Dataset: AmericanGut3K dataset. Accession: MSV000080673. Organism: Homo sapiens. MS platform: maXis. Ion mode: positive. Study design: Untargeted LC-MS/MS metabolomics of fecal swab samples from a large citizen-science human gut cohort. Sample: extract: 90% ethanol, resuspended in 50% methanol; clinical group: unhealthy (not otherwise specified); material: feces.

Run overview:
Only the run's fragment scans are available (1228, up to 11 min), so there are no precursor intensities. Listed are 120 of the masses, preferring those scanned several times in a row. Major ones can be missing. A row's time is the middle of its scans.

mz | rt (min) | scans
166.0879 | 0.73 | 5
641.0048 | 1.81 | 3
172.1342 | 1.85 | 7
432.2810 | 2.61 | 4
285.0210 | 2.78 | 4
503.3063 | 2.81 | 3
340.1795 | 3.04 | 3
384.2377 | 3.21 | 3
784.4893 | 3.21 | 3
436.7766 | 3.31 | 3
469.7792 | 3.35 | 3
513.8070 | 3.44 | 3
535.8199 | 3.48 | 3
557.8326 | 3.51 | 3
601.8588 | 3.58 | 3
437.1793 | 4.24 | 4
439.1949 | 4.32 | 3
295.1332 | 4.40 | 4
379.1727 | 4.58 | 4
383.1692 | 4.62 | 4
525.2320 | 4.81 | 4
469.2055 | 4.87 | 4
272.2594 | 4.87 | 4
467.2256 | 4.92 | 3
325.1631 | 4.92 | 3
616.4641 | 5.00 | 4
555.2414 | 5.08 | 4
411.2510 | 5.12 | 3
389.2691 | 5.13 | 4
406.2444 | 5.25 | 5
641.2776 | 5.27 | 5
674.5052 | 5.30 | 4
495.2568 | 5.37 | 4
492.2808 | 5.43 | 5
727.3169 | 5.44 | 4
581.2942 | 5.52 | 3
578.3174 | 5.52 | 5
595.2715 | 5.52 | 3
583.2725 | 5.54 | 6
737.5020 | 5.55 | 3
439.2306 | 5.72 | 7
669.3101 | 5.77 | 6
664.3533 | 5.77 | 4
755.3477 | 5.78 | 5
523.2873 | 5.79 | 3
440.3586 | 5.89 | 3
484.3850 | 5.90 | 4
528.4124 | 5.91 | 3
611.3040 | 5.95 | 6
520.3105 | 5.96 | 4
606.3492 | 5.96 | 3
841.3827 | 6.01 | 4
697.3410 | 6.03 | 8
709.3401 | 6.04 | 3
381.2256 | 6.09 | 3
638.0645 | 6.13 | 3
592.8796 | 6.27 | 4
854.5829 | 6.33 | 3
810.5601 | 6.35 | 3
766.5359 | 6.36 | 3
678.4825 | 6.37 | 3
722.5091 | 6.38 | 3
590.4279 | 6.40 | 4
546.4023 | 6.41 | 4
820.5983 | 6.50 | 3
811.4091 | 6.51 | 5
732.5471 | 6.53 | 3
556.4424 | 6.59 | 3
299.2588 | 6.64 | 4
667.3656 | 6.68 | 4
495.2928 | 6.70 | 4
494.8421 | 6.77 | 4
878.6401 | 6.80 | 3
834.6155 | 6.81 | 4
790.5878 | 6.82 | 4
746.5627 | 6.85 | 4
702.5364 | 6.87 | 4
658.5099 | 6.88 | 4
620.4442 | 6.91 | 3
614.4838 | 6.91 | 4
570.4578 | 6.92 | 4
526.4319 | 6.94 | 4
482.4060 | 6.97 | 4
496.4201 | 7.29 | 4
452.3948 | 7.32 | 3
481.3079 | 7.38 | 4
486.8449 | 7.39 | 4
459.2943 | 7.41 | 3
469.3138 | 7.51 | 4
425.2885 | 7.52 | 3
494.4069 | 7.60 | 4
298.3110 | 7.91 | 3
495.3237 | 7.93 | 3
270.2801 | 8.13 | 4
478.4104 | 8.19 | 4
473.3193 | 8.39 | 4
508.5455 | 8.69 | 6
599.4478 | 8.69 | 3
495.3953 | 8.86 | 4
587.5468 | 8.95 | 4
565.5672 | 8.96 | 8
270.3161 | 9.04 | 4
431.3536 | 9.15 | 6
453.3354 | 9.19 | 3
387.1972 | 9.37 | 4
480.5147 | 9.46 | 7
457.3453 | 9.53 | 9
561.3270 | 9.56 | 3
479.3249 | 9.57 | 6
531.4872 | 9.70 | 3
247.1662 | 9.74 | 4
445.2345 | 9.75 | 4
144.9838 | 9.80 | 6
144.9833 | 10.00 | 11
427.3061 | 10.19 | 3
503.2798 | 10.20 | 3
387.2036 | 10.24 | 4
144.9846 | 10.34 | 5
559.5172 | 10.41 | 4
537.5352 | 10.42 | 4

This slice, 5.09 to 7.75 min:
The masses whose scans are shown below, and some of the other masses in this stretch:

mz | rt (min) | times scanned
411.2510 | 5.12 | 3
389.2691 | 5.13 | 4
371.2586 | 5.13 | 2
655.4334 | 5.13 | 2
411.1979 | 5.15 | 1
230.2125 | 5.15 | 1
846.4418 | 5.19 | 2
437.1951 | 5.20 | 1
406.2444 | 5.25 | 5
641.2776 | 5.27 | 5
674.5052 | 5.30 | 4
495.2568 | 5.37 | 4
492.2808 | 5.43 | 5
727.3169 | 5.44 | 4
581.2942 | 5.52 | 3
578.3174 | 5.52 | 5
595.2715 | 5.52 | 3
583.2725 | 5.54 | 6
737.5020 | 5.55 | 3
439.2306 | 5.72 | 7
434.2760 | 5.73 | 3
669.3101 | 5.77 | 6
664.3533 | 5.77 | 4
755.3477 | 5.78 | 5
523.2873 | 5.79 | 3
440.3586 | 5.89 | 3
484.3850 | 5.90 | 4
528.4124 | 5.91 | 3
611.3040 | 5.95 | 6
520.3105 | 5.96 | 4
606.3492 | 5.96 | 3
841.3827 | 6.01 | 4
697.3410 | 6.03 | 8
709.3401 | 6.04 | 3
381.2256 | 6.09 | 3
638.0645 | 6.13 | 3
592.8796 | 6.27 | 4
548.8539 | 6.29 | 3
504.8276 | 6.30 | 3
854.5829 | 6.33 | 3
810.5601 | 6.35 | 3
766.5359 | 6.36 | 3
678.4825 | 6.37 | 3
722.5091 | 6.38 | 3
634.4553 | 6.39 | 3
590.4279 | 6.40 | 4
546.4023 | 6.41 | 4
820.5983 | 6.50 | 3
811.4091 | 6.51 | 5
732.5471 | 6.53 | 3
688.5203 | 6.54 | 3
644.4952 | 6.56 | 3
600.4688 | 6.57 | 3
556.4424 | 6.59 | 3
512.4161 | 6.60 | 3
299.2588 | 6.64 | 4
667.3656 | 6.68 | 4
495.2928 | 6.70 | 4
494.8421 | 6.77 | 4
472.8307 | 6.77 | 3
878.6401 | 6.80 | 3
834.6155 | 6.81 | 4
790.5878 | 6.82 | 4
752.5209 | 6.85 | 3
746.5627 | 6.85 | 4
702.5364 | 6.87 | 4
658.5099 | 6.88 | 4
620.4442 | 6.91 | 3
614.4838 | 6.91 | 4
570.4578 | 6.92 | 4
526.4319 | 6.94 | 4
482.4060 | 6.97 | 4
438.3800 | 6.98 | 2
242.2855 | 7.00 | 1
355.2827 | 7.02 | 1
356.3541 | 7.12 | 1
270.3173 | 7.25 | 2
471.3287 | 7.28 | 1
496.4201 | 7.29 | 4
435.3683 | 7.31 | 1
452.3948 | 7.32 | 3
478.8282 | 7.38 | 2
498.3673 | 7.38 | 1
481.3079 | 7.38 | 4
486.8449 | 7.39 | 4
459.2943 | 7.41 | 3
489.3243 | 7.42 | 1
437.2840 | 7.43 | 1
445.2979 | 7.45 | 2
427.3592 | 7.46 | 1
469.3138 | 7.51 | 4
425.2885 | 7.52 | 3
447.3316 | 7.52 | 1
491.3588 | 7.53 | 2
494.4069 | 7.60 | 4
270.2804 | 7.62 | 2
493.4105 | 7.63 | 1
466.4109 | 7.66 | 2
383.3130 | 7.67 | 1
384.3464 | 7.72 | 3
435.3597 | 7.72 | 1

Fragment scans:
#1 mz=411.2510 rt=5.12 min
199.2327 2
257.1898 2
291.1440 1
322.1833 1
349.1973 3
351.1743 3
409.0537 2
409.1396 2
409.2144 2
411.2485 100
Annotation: Best ion formula, uncertain: C24H36NaO4+. A better scan would help confirm this.

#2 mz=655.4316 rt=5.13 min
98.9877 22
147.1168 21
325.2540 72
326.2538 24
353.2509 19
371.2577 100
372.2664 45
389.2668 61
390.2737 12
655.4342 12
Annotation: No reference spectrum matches. Formula: undetermined. Low-mass fragments fit 147.1168 C11H15+.

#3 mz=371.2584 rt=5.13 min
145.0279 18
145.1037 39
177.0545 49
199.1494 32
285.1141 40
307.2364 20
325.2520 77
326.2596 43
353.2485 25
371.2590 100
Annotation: Composition C24H35O3+; not identified further. Possibly formed in the source.

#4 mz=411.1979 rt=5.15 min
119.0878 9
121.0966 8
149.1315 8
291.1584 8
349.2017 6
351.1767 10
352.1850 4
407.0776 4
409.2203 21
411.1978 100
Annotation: Composition C19H32NaO8+; not identified further. A better scan would help confirm this.

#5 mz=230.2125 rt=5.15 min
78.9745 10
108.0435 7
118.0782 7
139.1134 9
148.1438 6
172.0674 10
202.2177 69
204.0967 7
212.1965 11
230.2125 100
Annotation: Composition C13H28NO2+; not identified further. A better scan would help confirm this.

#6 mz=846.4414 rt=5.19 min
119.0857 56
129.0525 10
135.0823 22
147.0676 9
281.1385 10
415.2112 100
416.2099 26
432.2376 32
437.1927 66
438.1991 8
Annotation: Best ion formula, uncertain: C48H64NO12+. This ion alone may not settle the call. (p = 0.72).
Assigned peaks:
- m/z 119.0857 C9H11+
- m/z 281.1385 C15H21O5+
- m/z 415.2112 C24H31O6+
- m/z 416.2099 C16H34NO11+
- m/z 432.2376 C24H34NO6+
- m/z 437.1927 C26H29O6+

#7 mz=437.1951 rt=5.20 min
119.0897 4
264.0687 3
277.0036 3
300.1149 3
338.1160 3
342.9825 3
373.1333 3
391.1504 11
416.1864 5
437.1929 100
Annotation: Best ion formula, uncertain: C24H30NaO6+. A better scan would help confirm this.

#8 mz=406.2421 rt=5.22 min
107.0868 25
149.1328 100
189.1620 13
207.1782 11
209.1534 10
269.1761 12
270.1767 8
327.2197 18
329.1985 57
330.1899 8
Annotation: Best ion formula, uncertain: C19H36NO8+. A better scan would help confirm this.

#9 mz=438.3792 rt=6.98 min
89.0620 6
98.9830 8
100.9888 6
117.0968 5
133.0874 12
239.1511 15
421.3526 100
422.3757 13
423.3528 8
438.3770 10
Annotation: Best ion formula, uncertain: C23H52NO6+. This ion alone may not settle the call. (p = 0.73).
Assigned peaks:
- m/z 421.3526 C23H49O6+
- m/z 438.3770 C23H52NO6+ precursor

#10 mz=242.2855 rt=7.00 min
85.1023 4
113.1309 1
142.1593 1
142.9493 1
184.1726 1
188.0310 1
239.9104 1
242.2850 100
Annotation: Composition C16H36N+; not identified further. A better scan would help confirm this.

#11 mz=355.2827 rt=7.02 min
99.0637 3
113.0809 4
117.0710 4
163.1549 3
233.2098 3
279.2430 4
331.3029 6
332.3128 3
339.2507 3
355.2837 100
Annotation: Best ion formula, uncertain: C21H39O4+. A better scan would help confirm this.

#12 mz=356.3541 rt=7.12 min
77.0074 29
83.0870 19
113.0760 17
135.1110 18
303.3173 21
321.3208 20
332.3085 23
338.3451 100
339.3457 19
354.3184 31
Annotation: Composition C22H46NO2+; not identified further. A better scan would help confirm this. Some main peaks are unassigned, so the spectrum may be mixed.

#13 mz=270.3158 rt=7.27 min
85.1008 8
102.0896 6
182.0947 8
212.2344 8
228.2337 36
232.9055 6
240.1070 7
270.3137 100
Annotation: Best ion formula, uncertain: C18H40N+.

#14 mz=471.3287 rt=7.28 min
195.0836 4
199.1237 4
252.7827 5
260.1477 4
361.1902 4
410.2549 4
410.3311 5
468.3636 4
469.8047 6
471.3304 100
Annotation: Composition C24H48NaO7+; not identified further. This ion alone may not settle the call.

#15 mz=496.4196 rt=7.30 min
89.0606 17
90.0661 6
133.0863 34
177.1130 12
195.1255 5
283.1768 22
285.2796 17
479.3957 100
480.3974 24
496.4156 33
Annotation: Likely formula C26H54O7 ([M+NH4]+, ion C26H58NO7+). A better scan would help confirm this. (p = 0.70).
Chance of each structure for C26H54O7 [M+NH4]+:
- 24% 3,6,9,12,15,18-Hexaoxadotriacontan-1-ol, CCCCCCCCCCCCCCOCCOCCOCCOCCOCCOCCO
- 76% not listed
Assigned peaks:
- m/z 479.3957 C26H55O7+
- m/z 496.4156 C26H58NO7+ precursor

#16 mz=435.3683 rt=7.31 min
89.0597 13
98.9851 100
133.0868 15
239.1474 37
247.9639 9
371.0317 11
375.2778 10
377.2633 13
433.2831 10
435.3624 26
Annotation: Best ion formula, uncertain: C24H51O6+. Some main peaks are unassigned, so the spectrum may be mixed.

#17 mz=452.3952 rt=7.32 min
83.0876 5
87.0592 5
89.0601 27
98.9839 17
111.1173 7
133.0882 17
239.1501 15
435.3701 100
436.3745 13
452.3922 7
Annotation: Composition C24H54NO6+; not identified further. A better scan would help confirm this.

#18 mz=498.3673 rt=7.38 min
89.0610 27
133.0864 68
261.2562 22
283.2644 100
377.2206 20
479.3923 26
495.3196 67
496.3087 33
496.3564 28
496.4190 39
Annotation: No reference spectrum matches. Formula: undetermined.

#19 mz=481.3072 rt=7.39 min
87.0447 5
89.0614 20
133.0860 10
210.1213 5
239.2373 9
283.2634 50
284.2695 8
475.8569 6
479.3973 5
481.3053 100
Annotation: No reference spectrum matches. Formula: undetermined. Low-mass fragments fit 87.0447 C4H7O2+.

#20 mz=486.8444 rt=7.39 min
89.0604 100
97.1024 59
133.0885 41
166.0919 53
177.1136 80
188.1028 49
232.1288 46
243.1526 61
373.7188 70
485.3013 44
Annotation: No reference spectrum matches. Formula: undetermined. Low-mass fragments fit 89.0604 C4H9O2+. Often a marker: 89.0604 (polyethylene glycol unit); isomers are possible.

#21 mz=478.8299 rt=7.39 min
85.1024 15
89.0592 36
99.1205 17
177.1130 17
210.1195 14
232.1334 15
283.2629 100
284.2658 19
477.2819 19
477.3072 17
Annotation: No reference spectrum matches. Formula: undetermined. Low-mass fragments fit 89.0592 C4H9O2+. Often a marker: 89.0592 (polyethylene glycol unit); isomers are possible.

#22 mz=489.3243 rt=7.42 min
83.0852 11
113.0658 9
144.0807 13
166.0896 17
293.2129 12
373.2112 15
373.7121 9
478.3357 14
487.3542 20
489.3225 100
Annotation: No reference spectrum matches. Formula: undetermined. Low-mass fragments fit 144.0807 C10H10N+, 83.0852 C6H11+.

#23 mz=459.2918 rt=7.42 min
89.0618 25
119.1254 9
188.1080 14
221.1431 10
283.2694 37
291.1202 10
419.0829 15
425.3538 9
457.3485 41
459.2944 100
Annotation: Best ion formula, uncertain: C24H43O8+. A better scan would help confirm this.

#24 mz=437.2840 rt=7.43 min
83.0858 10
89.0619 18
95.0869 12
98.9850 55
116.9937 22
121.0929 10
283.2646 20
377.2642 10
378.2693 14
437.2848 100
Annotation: Best ion formula, uncertain: C23H42NaO6+. A better scan would help confirm this.

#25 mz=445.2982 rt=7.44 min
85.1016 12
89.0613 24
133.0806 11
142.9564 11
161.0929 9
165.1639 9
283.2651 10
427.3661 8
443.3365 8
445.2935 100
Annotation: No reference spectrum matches. Formula: undetermined. Low-mass fragments fit 165.1639 C12H21+, 85.1016 C6H13+.

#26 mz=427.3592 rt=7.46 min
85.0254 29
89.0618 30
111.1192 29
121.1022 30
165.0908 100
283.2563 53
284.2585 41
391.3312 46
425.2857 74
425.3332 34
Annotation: Best ion formula, uncertain: C29H47O2+. A better scan would help confirm this.

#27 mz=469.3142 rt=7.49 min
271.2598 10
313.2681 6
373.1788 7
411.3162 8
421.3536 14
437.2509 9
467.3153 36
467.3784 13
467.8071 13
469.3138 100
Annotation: Best ion formula, uncertain: C26H45O7+. A better scan would help confirm this.

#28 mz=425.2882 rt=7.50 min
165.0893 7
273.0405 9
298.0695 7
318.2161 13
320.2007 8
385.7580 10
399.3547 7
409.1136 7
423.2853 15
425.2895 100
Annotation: Best ion formula, uncertain: C22H42NaO6+. A better scan would help confirm this.

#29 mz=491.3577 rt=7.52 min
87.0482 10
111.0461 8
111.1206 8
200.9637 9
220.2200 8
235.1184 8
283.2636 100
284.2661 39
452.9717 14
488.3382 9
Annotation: Best ion formula, uncertain: C26H51O8+. (p = 0.64).
Chance of each structure for C26H50O8 [M+H]+:
- 17% CCCCCCCCCCCCCCCC(=O)OCCOCCOCCOCCOCC(=O)O
- 83% not listed
Assigned peaks:
- m/z 235.1184 C10H19O6+
- m/z 283.2636 C18H35O2+

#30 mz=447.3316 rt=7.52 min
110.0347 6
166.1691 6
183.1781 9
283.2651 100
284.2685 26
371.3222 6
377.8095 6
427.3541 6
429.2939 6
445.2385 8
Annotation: Best ion formula, uncertain: C24H47O7+. A better scan would help confirm this.

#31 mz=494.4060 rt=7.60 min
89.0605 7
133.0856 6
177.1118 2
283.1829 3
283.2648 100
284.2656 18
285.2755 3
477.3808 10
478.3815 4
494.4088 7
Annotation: Composition C26H56NO7+; not identified further. Some main peaks are unassigned, so the spectrum may be mixed.

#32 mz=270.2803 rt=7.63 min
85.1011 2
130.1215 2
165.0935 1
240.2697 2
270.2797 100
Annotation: Likely formula C17H35NO ([M+H]+, ion C17H36NO+). (p = 0.72).
Chance of each structure for C17H35NO [M+H]+:
- 28% Capsi-amide, CC(=O)NCCCCCCCCCCCCC(C)C
- 3% 2,2,3-trimethyl-N-(2,4,5,5-tetramethylhexan-2-yl)butanamide, CC(CC(C)(C)NC(=O)C(C)(C)C(C)C)C(C)(C)C
- 69% not listed
Assigned peaks:
- m/z 85.1011 C6H13+
- m/z 130.1215 C7H16NO+
- m/z 270.2797 C17H36NO+ precursor

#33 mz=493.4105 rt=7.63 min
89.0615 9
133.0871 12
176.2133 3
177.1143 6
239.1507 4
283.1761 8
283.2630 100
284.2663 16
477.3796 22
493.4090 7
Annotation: Best ion formula, uncertain: C27H57O7+. A better scan would help confirm this. Some main peaks are unassigned, so the spectrum may be mixed.

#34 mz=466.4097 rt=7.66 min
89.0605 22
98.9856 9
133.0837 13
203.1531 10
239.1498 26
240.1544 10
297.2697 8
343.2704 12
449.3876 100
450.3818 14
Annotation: Composition C25H56NO6+; not identified further. A better scan would help confirm this.

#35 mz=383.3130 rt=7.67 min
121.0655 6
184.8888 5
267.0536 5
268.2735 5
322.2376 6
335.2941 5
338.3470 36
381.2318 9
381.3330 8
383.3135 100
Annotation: Best ion formula, uncertain: C21H44NaO4+. This ion alone may not settle the call.

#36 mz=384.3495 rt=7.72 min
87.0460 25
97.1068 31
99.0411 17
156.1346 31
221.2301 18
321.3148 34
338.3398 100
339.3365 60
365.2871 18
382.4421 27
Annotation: Composition C23H46NO3+; not identified further. A better scan would help confirm this.

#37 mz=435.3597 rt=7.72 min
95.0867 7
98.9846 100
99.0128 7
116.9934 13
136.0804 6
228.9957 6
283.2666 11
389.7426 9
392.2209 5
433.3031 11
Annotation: Tentatively Tris(2-ethylhexyl)phosphate, CCCCC(CC)COP(=O)(OCC(CC)CCCC)OCC(CC)CCCC (C24H51O4P, [M+H]+). (p = 0.65). Likely class: Organic phosphoric acids and derivatives.
Chance of each structure for C24H51O4P [M+H]+:
- 65% Tris(2-ethylhexyl)phosphate, CCCCC(CC)COP(=O)(OCC(CC)CCCC)OCC(CC)CCCC
- 5% dodecyl dihexyl phosphate, CCCCCCCCCCCCOP(=O)(OCCCCCC)OCCCCCC
- 30% not listed
Assigned peaks:
- m/z 98.9846 H4O4P+

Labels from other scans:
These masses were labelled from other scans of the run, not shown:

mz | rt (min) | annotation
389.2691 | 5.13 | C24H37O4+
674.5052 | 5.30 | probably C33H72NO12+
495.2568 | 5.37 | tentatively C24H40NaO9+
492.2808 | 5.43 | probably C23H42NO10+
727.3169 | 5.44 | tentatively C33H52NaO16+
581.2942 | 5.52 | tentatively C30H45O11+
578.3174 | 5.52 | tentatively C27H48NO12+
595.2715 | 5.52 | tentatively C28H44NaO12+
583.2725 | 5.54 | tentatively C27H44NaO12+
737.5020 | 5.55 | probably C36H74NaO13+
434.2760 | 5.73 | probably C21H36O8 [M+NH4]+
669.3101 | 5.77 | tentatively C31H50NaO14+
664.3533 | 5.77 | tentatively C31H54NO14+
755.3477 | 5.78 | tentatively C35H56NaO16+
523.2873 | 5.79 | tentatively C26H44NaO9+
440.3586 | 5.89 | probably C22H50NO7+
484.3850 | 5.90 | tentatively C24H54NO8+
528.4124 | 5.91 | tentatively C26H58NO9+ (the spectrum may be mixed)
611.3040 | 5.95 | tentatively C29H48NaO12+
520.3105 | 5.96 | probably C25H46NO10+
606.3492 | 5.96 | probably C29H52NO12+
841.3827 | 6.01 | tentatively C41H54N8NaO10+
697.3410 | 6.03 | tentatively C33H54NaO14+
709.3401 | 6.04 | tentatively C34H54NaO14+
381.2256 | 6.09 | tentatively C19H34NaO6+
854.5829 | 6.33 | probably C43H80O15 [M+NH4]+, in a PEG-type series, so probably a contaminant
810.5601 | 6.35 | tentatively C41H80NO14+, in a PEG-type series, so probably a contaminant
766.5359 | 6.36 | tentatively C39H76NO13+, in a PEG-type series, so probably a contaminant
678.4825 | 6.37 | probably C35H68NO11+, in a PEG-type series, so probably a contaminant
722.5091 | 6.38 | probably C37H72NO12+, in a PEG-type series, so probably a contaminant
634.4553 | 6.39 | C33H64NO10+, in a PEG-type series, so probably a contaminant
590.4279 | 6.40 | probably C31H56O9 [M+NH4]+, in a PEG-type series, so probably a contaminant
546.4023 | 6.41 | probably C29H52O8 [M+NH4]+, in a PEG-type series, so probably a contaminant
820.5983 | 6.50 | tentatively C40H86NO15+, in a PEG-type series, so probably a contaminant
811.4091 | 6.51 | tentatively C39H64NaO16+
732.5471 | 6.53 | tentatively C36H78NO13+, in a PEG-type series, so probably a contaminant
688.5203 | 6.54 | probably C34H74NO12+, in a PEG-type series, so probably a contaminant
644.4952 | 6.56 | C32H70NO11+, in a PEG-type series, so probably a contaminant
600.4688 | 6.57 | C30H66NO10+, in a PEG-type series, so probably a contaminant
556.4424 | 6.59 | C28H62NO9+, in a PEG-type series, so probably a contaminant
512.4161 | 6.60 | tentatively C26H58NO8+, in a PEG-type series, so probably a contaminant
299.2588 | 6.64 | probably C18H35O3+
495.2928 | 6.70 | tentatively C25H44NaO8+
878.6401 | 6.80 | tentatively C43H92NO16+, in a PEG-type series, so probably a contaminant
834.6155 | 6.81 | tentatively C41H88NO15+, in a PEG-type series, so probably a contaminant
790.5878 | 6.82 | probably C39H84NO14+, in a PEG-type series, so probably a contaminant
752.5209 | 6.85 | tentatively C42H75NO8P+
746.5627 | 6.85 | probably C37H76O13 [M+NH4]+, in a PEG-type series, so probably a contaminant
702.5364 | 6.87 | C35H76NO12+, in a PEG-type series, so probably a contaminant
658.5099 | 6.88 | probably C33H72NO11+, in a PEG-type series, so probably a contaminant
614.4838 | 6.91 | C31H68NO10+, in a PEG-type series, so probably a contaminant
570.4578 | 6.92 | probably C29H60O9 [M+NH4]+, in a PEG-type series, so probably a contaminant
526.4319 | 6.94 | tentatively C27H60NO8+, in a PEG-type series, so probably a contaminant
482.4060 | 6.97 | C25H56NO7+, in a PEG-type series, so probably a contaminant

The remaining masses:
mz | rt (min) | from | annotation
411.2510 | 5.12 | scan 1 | tentatively C24H36NaO4+
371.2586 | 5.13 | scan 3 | probably C24H35O3+
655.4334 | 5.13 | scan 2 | unknown
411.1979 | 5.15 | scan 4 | probably C19H32NaO8+
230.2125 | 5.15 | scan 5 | probably C13H28NO2+
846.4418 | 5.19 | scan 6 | tentatively C48H64NO12+
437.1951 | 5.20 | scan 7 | tentatively C24H30NaO6+
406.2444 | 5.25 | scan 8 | tentatively C19H36NO8+
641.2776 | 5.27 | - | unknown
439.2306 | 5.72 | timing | probably [M+Na]+ of the molecule that gives 434.2760 (C21H36O8)
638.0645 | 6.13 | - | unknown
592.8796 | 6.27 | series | likely an ethoxylated polymer, in a series with steps of C2H4O
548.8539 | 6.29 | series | likely an ethoxylated polymer, in a series with steps of C2H4O
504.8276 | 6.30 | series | likely an ethoxylated polymer, in a series with steps of C2H4O
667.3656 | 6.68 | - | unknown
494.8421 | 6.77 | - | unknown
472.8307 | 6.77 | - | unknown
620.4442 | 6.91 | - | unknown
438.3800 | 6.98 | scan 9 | tentatively C23H52NO6+, in a PEG-type series, so probably a contaminant
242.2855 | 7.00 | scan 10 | probably C16H36N+
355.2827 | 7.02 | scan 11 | tentatively C21H39O4+
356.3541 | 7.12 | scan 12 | probably C22H46NO2+ (the spectrum may be mixed)
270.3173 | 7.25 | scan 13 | tentatively C18H40N+
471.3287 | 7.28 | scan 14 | probably C24H48NaO7+
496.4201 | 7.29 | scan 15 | probably C26H54O7 [M+NH4]+
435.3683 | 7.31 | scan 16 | tentatively C24H51O6+ (the spectrum may be mixed)
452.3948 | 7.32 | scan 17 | probably C24H54NO6+
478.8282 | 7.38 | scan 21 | unknown
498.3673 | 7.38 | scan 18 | unknown
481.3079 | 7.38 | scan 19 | unknown
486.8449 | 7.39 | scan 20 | unknown
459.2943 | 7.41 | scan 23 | tentatively C24H43O8+
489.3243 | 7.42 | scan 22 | unknown
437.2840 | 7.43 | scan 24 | tentatively C23H42NaO6+
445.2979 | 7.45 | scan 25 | unknown
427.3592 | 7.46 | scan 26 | tentatively C29H47O2+
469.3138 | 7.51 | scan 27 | tentatively C26H45O7+
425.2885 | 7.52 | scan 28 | tentatively C22H42NaO6+
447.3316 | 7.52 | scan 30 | tentatively C24H47O7+
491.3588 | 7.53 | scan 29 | tentatively C26H51O8+
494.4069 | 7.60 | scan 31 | probably C26H56NO7+ (the spectrum may be mixed)
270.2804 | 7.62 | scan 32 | probably C17H35NO [M+H]+
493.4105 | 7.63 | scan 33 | tentatively C27H57O7+ (the spectrum may be mixed)
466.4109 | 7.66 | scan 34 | probably C25H56NO6+
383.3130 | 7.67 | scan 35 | tentatively C21H44NaO4+
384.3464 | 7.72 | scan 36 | probably C23H46NO3+
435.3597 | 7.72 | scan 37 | tentatively Tris(2-ethylhexyl)phosphate, C24H51O4P [M+H]+, usually a lab contaminant

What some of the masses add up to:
- At 5.73 min, 2 masses probably come from one molecule, C21H36O8: 434.2760 [M+NH4]+ and 439.2306 [M+Na]+.